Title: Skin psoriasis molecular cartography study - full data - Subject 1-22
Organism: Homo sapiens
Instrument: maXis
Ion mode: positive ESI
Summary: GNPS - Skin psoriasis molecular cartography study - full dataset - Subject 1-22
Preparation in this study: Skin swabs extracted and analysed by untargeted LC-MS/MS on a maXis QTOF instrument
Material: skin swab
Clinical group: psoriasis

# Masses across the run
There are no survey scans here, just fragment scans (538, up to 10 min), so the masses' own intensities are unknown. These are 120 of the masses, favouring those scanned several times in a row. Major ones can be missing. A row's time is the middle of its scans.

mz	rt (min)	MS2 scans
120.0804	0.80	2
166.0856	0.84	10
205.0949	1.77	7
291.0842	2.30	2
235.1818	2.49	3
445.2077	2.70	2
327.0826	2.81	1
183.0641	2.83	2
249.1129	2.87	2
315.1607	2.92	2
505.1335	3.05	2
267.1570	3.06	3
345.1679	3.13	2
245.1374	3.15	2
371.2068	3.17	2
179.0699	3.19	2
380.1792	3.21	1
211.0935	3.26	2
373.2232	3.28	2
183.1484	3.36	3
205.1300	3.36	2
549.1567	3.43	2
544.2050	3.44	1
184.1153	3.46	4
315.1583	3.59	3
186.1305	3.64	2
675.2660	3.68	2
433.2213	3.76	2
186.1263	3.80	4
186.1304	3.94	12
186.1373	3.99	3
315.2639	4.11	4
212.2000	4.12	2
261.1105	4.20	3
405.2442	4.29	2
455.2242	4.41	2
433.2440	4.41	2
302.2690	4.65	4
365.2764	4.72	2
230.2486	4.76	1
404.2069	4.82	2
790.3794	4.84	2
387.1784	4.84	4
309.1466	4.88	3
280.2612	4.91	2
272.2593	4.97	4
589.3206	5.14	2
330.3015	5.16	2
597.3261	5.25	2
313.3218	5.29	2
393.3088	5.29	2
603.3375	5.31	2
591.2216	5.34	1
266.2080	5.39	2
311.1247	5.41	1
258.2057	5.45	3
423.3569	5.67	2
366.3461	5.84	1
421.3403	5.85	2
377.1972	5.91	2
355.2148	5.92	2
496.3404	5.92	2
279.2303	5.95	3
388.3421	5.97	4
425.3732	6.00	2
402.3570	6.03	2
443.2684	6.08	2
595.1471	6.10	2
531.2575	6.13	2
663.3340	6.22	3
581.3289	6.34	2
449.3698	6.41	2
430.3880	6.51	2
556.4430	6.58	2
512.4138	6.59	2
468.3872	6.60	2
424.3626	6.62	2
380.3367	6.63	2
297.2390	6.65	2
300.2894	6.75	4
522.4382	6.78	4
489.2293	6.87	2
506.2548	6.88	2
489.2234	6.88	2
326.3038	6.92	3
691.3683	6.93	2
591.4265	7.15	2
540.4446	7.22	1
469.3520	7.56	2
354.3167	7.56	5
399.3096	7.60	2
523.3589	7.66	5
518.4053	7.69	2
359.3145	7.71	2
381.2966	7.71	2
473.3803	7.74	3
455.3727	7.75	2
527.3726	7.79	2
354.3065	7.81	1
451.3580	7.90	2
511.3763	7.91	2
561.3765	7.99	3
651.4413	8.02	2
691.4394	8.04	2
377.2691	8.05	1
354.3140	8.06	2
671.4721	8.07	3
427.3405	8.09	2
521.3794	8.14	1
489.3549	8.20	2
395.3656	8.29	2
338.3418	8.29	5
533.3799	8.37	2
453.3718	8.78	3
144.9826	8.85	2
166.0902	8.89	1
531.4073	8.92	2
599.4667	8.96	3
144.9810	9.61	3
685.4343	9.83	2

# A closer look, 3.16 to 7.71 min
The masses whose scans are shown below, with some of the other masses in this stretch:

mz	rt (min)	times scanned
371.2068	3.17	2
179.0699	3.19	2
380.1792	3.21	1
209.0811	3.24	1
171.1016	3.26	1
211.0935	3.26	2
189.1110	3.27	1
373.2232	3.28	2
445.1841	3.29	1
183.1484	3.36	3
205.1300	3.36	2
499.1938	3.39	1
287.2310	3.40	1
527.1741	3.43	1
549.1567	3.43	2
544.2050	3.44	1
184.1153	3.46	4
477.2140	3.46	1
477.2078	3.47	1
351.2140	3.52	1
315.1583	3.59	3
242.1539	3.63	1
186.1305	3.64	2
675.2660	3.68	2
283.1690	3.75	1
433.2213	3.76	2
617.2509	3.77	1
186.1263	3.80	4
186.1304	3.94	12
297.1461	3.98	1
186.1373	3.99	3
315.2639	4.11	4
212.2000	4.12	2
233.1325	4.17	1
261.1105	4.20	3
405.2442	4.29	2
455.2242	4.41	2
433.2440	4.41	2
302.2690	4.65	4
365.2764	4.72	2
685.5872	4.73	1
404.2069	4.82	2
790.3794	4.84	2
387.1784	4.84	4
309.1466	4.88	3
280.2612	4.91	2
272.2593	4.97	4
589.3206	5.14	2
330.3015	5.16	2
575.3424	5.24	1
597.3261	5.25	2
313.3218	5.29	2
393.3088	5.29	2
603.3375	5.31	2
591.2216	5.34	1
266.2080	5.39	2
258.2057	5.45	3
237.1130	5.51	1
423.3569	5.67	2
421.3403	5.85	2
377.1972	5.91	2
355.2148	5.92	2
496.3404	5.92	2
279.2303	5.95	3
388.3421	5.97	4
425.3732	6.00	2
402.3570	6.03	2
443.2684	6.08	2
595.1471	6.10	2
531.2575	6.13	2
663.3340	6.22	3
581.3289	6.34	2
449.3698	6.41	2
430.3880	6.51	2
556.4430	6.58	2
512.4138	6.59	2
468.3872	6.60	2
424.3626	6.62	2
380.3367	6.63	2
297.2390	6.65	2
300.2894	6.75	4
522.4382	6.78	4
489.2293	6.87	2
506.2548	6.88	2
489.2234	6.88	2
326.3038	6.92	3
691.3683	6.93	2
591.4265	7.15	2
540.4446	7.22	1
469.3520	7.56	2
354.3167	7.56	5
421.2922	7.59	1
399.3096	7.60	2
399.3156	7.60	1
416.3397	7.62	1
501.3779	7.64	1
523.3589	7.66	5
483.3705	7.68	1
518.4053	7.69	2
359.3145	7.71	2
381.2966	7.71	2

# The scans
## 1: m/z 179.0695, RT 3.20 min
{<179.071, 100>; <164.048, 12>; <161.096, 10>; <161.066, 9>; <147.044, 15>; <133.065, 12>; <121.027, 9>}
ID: Ion C10H11O3+, likely [M+H]+ of C10H10O3; structure open.
Possible structures for C10H10O3 [M+H]+ (probability): Methyl 4-hydroxycinnamate, COC(=O)C=Cc1ccc(O)cc1, p=35%; 1-(2-hydroxyphenyl)-3-methoxyprop-2-en-1-one, COC=CC(=O)c1ccccc1O, p=6%; not listed, p=59%

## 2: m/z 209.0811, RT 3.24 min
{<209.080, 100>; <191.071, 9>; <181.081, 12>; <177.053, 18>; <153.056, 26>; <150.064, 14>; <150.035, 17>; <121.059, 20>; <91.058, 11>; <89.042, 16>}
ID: Best ion formula, uncertain: C11H13O4+.

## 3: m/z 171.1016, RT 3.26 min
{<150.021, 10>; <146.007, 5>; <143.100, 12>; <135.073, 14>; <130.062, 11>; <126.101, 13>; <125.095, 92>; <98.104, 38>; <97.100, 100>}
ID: Ion formula C9H15O3+; adduct and structure open.
Possible structures for C9H14O3 [M+H]+ (probability): 3-butyl-3-methyloxolane-2,5-dione, CCCCC1(C)CC(=O)OC1=O, p=5%; 3,3,4,4-tetramethyloxane-2,6-dione, CC1(C)CC(=O)OC(=O)C1(C)C, p=5%; 3-methyl-3-propyloxane-2,6-dione, CCCC1(C)CCC(=O)OC1=O, p=3%; not listed, p=87%

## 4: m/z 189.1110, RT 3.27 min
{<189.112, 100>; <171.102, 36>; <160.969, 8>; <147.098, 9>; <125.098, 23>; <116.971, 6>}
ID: Ion formula C9H17O4+; adduct and structure open. A better scan would help confirm this.

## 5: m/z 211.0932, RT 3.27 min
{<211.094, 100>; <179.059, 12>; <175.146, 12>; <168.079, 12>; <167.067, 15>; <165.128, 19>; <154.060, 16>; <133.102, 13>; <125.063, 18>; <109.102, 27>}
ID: Best ion formula, uncertain: C9H16NaO4+. A better scan would help confirm this.

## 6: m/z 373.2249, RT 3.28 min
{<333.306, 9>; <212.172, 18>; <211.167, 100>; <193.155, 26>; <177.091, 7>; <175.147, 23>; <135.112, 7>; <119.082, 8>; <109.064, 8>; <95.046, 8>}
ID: Ion C19H33O7+, likely [M+H]+ of C19H32O7; structure open. A better scan would help confirm this.

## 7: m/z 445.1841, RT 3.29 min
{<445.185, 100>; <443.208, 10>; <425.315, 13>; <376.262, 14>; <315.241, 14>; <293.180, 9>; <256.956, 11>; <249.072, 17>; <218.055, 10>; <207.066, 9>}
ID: Best ion formula, uncertain: C22H30NaO8+. A better scan would help confirm this.

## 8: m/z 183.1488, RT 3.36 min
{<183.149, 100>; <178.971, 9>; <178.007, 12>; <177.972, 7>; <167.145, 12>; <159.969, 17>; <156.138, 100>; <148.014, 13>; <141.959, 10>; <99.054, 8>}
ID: Ion C10H19N2O+, likely [M+H]+ of C10H18N2O; structure open. A better scan would help confirm this.

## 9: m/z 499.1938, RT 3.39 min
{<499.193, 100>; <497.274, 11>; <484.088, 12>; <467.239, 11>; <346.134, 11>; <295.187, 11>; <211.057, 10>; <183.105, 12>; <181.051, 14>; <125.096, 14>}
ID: Best ion formula, uncertain: C25H32NaO9+. This ion alone may not settle the call.

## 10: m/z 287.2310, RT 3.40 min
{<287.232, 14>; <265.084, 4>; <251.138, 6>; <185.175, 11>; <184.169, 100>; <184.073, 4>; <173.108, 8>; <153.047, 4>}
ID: [M+H]+ of C15H30N2O3; best candidate, uncertain: carboxymethyl-dimethyl-[3-(octanoylamino)propyl]azanium, CCCCCCCC(=O)NCCC[N+](C)(C)CC(=O)[O-]. A better scan would help confirm this.
Possible structures for C15H30N2O3 [M+H]+ (probability): carboxymethyl-dimethyl-[3-(octanoylamino)propyl]azanium, CCCCCCCC(=O)NCCC[N+](C)(C)CC(=O)[O-], p=66%; not listed, p=34%

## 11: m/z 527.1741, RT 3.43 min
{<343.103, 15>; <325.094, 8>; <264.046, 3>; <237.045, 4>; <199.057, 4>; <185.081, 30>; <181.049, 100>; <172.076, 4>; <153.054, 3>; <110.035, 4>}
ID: Tentatively COc1cc(C(=O)OCC2OC(Oc3cc(OC)c(OC)c(OC)c3)C(O)C(O)C2O)cc(OC)c1O or a related isomer (C24H30O13, [M+H]+). Class: Tannins.
Possible structures for C24H30O13 [M+H]+ (probability): COc1cc(C(=O)OCC2OC(Oc3cc(OC)c(OC)c(OC)c3)C(O)C(O)C2O)cc(OC)c1O, p=12%; COc1cc(OC)c(OC2OC(COC(=O)c3cc(OC)c(O)c(OC)c3)C(O)C(O)C2O)c(OC)c1 (in silico), p=4%; not listed, p=84%

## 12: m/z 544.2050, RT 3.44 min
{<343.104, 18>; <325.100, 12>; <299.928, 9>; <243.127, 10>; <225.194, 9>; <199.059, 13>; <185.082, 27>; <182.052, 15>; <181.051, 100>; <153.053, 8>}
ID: Comes out with scan 11, and together they fit one molecule, C24H30O13, as [M+H]+ there and [M+NH4]+ here. That would make the ion C24H34NO13+.

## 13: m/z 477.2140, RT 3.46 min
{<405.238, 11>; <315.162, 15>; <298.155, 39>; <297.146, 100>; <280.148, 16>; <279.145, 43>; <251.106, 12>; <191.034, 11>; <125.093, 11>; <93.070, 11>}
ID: Ion C25H33O9+, likely [M+H]+ of C25H32O9; structure open. A better scan would help confirm this.

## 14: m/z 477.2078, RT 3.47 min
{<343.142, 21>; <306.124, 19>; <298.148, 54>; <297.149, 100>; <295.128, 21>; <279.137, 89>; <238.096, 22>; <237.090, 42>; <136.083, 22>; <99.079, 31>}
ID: Ion formula C25H33O9+; adduct and structure open. A better scan would help confirm this.

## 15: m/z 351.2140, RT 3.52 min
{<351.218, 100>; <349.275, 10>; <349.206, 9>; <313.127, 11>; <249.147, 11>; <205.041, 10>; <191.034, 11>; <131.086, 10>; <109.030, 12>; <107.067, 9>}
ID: Best ion formula, uncertain: C20H31O5+. A better scan would help confirm this.

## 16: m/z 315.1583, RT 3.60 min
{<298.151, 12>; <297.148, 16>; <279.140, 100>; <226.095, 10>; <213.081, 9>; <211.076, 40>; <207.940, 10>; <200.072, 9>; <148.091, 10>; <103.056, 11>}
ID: Ion C19H23O4+, likely [M+H]+ of C19H22O4; structure open.

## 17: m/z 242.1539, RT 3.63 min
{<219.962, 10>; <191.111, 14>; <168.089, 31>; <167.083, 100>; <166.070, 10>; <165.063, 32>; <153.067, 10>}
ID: Ion formula C16H20NO+; adduct and structure open. A better scan would help confirm this. Some main peaks are unassigned, so the spectrum may be mixed.

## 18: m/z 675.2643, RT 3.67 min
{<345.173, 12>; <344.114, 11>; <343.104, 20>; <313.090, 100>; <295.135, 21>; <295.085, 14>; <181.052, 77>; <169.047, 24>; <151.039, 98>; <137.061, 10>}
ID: Tentatively COc1cc(CC(CO)C(CO)Cc2ccc(OC3OC(COC(=O)c4ccc(O)c(OC)c4)C(O)C(O)C3O)c(OC)c2)ccc1O or a related isomer (C34H42O14, [M+H]+). Class: Lignan glycosides.

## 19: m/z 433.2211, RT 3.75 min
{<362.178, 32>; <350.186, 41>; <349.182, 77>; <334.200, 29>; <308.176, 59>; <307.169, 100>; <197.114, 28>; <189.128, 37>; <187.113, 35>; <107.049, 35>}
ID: Ion C24H33O7+, likely [M+H]+ of C24H32O7; structure open. A better scan would help confirm this.

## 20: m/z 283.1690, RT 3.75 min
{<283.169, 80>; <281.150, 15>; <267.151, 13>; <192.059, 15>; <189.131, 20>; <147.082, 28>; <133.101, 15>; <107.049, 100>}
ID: Ion C19H23O2+, likely [M+H]+ of C19H22O2; structure open. A better scan would help confirm this.

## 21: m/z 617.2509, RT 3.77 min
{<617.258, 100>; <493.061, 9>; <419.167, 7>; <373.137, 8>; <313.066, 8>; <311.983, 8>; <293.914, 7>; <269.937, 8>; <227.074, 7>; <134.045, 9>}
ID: Best ion formula, uncertain: C30H42NaO12+. A better scan would help confirm this.

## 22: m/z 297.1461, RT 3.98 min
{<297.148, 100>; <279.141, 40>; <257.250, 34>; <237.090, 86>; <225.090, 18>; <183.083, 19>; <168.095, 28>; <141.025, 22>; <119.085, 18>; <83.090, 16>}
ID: Ion formula C19H21O3+; adduct and structure open. A better scan would help confirm this.

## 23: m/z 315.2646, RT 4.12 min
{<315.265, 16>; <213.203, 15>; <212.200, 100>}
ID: Best ion formula, uncertain: C17H35N2O3+.
Possible structures (probability): 2-[3-(decanoylamino)propyl-dimethylazaniumyl]acetate, CCCCCCCCCC(=O)NCCC[N+](C)(C)CC(=O)[O-] as [M+H]+, p=14%; carboxymethyl-[3-(decanoylamino)propyl]-dimethylazanium, CCCCCCCCCC(=O)NCCC[N+](C)(C)CC(=O)O as [M]+, p=4%; not listed, p=82%

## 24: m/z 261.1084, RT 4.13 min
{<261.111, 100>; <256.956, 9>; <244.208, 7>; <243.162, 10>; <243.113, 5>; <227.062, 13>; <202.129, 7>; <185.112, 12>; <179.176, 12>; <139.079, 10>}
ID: Best ion formula, uncertain: C13H18NaO4+. A better scan would help confirm this.

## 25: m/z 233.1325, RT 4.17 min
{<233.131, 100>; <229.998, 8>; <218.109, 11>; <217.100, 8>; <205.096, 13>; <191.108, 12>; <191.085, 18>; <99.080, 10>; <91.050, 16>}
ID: Ion formula C18H17+; adduct and structure open. A better scan would help confirm this.

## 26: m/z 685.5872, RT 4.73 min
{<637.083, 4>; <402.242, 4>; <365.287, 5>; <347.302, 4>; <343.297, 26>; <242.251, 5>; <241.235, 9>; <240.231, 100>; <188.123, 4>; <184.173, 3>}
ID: Ion formula C38H77N4O6+; adduct and structure open.

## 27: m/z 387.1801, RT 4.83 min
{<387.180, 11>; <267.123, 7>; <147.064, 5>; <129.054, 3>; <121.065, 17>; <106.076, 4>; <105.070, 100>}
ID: Ion C22H27O6+, likely [M+H]+ of C22H26O6; structure open.
Possible structures for C22H26O6 [M+H]+ (probability): Cc1ccc(C2OC3COC(c4ccc(C)cc4)OC3C(C(O)CO)O2)cc1, p=51%; Cc1ccc(C2OCC(C3OC(c4ccc(C)cc4)OC3C(O)CO)O2)cc1, p=5%; Cc1ccc(C2OCC(C(O)C(O)C3COC(c4ccc(C)cc4)O3)O2)cc1, p=4%; not listed, p=40%

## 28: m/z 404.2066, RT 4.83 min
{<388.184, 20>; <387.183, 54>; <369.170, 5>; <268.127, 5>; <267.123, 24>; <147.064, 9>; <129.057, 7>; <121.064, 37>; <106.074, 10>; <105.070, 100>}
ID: Appears at about the same time as scan 27, and the two masses fit one molecule, C22H26O6, as [M+H]+ there and [M+NH4]+ here. That would make the ion C22H30NO6+.
Possible structures for C22H26O6 [M+NH4]+ (probability): Cc1ccc(C2OC3COC(c4ccc(C)cc4)OC3C(C(O)CO)O2)cc1, p=47%; Cc1cccc(C2OC3COC(c4cccc(C)c4)OC3C(C(O)CO)O2)c1, p=6%; Cc1ccccc1C1OC2COC(c3ccccc3C)OC2C(C(O)CO)O1, p=5%; Cc1ccc(C2OCC(C3OC(c4ccc(C)cc4)OC3C(O)CO)O2)cc1, p=4%; not listed, p=38%

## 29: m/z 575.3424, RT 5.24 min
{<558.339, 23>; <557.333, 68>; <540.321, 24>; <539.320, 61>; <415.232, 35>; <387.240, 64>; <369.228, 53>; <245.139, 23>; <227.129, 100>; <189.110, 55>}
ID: Ion C29H51O11+, likely [M+H]+ of C29H50O11; structure open.

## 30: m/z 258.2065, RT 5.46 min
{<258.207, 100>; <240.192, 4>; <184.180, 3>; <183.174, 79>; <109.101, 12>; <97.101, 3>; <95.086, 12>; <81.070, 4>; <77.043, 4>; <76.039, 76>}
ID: Ion formula C14H28NO3+; adduct and structure open.

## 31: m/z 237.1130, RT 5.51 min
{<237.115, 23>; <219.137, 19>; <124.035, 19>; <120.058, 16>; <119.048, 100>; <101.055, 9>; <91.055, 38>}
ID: Ion formula C13H17O4+; adduct and structure open.
Possible structures for C13H18O5 [M+H-H2O]+ (probability): [3-hydroxy-2,2-bis(hydroxymethyl)propyl] 4-methylbenzoate, Cc1ccc(C(=O)OCC(CO)(CO)CO)cc1, p=11%; not listed, p=89%

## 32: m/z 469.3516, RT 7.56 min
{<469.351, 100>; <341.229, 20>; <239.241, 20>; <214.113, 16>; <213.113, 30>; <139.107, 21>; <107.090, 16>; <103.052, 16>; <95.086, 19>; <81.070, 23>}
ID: Best ion formula, uncertain: C27H49O6+.

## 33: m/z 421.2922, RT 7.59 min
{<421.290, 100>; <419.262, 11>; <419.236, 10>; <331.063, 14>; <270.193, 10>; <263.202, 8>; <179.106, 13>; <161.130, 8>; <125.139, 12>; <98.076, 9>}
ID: Best ion formula, uncertain: C23H42NaO5+. This ion alone may not settle the call.

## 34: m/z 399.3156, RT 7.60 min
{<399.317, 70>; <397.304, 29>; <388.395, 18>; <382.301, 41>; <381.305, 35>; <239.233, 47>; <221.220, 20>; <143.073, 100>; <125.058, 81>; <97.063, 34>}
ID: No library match. No formula scored well. Losses from the precursor: H2O to 381.305.

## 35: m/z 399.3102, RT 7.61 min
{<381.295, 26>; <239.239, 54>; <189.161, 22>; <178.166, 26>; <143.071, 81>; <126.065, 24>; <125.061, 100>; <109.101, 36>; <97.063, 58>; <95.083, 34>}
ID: Best ion formula, uncertain: C23H43O5+.

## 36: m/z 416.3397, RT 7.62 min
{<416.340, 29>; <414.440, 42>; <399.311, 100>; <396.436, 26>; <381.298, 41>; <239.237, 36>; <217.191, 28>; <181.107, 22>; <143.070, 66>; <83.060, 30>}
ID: Best ion formula, uncertain: C23H46NO5+. A better scan would help confirm this.

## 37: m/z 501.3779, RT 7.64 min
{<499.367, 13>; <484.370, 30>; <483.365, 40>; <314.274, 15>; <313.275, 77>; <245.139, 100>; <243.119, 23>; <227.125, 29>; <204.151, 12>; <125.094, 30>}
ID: Best ion formula, uncertain: C28H53O7+.

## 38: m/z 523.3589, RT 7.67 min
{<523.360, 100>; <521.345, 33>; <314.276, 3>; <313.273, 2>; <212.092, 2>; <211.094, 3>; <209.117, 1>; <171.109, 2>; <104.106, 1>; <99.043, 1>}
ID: Best ion formula, uncertain: C28H52NaO7+. This ion alone may not settle the call.

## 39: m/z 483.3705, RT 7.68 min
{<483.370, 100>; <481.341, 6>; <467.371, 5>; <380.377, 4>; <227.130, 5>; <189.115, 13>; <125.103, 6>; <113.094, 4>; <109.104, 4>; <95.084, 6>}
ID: Ion formula C28H51O6+; adduct and structure open. Possibly formed in the source.

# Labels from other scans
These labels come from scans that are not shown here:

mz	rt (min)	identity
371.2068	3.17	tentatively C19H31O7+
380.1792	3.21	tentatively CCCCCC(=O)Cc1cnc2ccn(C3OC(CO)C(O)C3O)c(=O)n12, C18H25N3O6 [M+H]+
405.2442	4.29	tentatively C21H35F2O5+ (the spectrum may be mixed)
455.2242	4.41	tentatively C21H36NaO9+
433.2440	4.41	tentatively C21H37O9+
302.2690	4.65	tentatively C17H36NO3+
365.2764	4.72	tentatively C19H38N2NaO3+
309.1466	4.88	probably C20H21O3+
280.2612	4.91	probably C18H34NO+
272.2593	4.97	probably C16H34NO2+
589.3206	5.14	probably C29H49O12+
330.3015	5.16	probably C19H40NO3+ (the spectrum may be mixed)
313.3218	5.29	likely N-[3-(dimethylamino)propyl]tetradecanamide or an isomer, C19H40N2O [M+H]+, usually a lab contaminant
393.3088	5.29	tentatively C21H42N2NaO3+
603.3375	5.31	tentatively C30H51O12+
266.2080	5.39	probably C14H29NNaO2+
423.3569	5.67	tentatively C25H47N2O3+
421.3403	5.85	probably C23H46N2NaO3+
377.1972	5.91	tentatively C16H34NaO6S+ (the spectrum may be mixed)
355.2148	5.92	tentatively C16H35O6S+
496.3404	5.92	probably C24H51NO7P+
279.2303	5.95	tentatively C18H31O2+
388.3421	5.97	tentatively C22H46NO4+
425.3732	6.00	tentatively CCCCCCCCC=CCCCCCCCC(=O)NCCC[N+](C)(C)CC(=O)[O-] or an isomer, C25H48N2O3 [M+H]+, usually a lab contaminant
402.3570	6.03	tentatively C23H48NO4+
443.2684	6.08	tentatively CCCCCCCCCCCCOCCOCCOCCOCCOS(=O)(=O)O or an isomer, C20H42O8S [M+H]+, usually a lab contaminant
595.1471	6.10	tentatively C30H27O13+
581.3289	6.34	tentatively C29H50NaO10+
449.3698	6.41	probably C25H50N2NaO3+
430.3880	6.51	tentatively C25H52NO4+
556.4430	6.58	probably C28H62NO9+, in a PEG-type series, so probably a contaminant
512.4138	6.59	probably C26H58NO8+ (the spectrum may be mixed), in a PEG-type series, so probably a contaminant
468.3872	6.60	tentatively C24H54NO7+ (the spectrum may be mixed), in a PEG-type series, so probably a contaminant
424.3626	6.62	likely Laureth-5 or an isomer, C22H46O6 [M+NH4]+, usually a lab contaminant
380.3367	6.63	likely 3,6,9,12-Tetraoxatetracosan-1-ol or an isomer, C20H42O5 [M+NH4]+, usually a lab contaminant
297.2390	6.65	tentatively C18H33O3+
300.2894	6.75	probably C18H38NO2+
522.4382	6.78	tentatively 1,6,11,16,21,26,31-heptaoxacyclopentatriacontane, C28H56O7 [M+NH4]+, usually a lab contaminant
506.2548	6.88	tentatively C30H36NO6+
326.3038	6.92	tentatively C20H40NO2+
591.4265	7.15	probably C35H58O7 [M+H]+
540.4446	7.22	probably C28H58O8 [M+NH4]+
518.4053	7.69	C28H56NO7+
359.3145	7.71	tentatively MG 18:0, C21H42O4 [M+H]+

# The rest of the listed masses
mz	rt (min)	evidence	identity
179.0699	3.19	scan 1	probably C10H10O3 [M+H]+
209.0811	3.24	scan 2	tentatively C11H13O4+
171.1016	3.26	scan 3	C9H15O3+
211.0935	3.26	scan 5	tentatively C9H16NaO4+
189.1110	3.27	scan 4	probably C9H17O4+
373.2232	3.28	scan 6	probably C19H32O7 [M+H]+
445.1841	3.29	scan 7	tentatively C22H30NaO8+
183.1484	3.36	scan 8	probably C10H18N2O [M+H]+
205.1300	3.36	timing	probably [M+Na]+ of the molecule that gives 183.1484 (C10H18N2O)
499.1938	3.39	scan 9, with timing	probably [M+Na]+ of the molecule that gives 477.2140 (C25H32O9)
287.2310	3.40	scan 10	tentatively carboxymethyl-dimethyl-[3-(octanoylamino)propyl]azanium, C15H30N2O3 [M+H]+, usually a lab contaminant
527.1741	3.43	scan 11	tentatively COc1cc(C(=O)OCC2OC(Oc3cc(OC)c(OC)c(OC)c3)C(O)C(O)C2O)cc(OC)c1O or an isomer, C24H30O13 [M+H]+
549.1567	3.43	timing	probably [M+Na]+ of the molecule that gives 527.1741 (C24H30O13)
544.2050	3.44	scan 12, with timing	probably [M+NH4]+ of the molecule that gives 527.1741 (C24H30O13)
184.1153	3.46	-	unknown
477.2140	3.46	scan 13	probably C25H32O9 [M+H]+
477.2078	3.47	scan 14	probably C25H33O9+
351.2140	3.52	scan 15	tentatively C20H31O5+
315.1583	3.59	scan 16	probably C19H22O4 [M+H]+
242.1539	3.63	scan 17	probably C16H20NO+ (the spectrum may be mixed)
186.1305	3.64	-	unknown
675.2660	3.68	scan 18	tentatively COc1cc(CC(CO)C(CO)Cc2ccc(OC3OC(COC(=O)c4ccc(O)c(OC)c4)C(O)C(O)C3O)c(OC)c2)ccc1O or an isomer, C34H42O14 [M+H]+
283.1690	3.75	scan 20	probably C19H22O2 [M+H]+
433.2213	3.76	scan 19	probably C24H32O7 [M+H]+
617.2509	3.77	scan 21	tentatively C30H42NaO12+
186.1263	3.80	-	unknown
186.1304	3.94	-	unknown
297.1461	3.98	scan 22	probably C19H21O3+
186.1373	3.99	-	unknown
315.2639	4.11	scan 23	tentatively C17H35N2O3+
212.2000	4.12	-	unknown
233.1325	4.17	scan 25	probably C18H17+
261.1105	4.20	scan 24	tentatively C13H18NaO4+
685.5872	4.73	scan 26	C38H77N4O6+
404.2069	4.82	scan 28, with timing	probably [M+NH4]+ of the molecule that gives 387.1784 (C22H26O6)
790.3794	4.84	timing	probably [2M+NH4]+ of the molecule that gives 387.1784 (C22H26O6)
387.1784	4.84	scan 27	probably C22H26O6 [M+H]+
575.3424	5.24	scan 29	probably C29H50O11 [M+H]+
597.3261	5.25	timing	probably [M+Na]+ of the molecule that gives 575.3424 (C29H50O11)
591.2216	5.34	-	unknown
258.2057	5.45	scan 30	C14H28NO3+
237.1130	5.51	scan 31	C13H17O4+
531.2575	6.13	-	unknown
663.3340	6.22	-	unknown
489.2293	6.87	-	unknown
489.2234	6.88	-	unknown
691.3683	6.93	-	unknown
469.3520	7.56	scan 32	tentatively C27H49O6+
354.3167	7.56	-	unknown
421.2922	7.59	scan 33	tentatively C23H42NaO5+
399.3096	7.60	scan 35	tentatively C23H43O5+
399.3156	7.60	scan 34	unknown
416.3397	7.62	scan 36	tentatively C23H46NO5+
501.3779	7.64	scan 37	tentatively C28H53O7+
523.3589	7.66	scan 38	tentatively C28H52NaO7+
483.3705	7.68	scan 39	probably C28H51O6+
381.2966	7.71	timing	probably [M+Na]+ of the molecule that gives 359.3145 (tentatively MG 18:0)

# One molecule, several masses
- At 3.36 min, 2 masses probably come from one molecule, C10H18N2O: 183.1484 [M+H]+ and 205.1300 [M+Na]+.
- At 3.43 min, 3 masses probably come from one molecule, tentatively COc1cc(C(=O)OCC2OC(Oc3cc(OC)c(OC)c(OC)c3)C(O)C(O)C2O)cc(OC)c1O or an isomer (C24H30O13): 527.1741 [M+H]+, 549.1567 [M+Na]+ and 544.2050 [M+NH4]+.
- At 3.46 min, 2 masses probably come from one molecule, C25H32O9: 477.2140 [M+H]+ and 499.1938 [M+Na]+.
- At 4.84 min, 3 masses probably come from one molecule, C22H26O6: 387.1784 [M+H]+, 404.2069 [M+NH4]+ and 790.3794 [2M+NH4]+.
- At 5.24 min, 2 masses probably come from one molecule, C29H50O11: 575.3424 [M+H]+ and 597.3261 [M+Na]+.
- At 7.71 min, 2 masses probably come from one molecule, tentatively MG 18:0 (C21H42O4): 359.3145 [M+H]+ and 381.2966 [M+Na]+.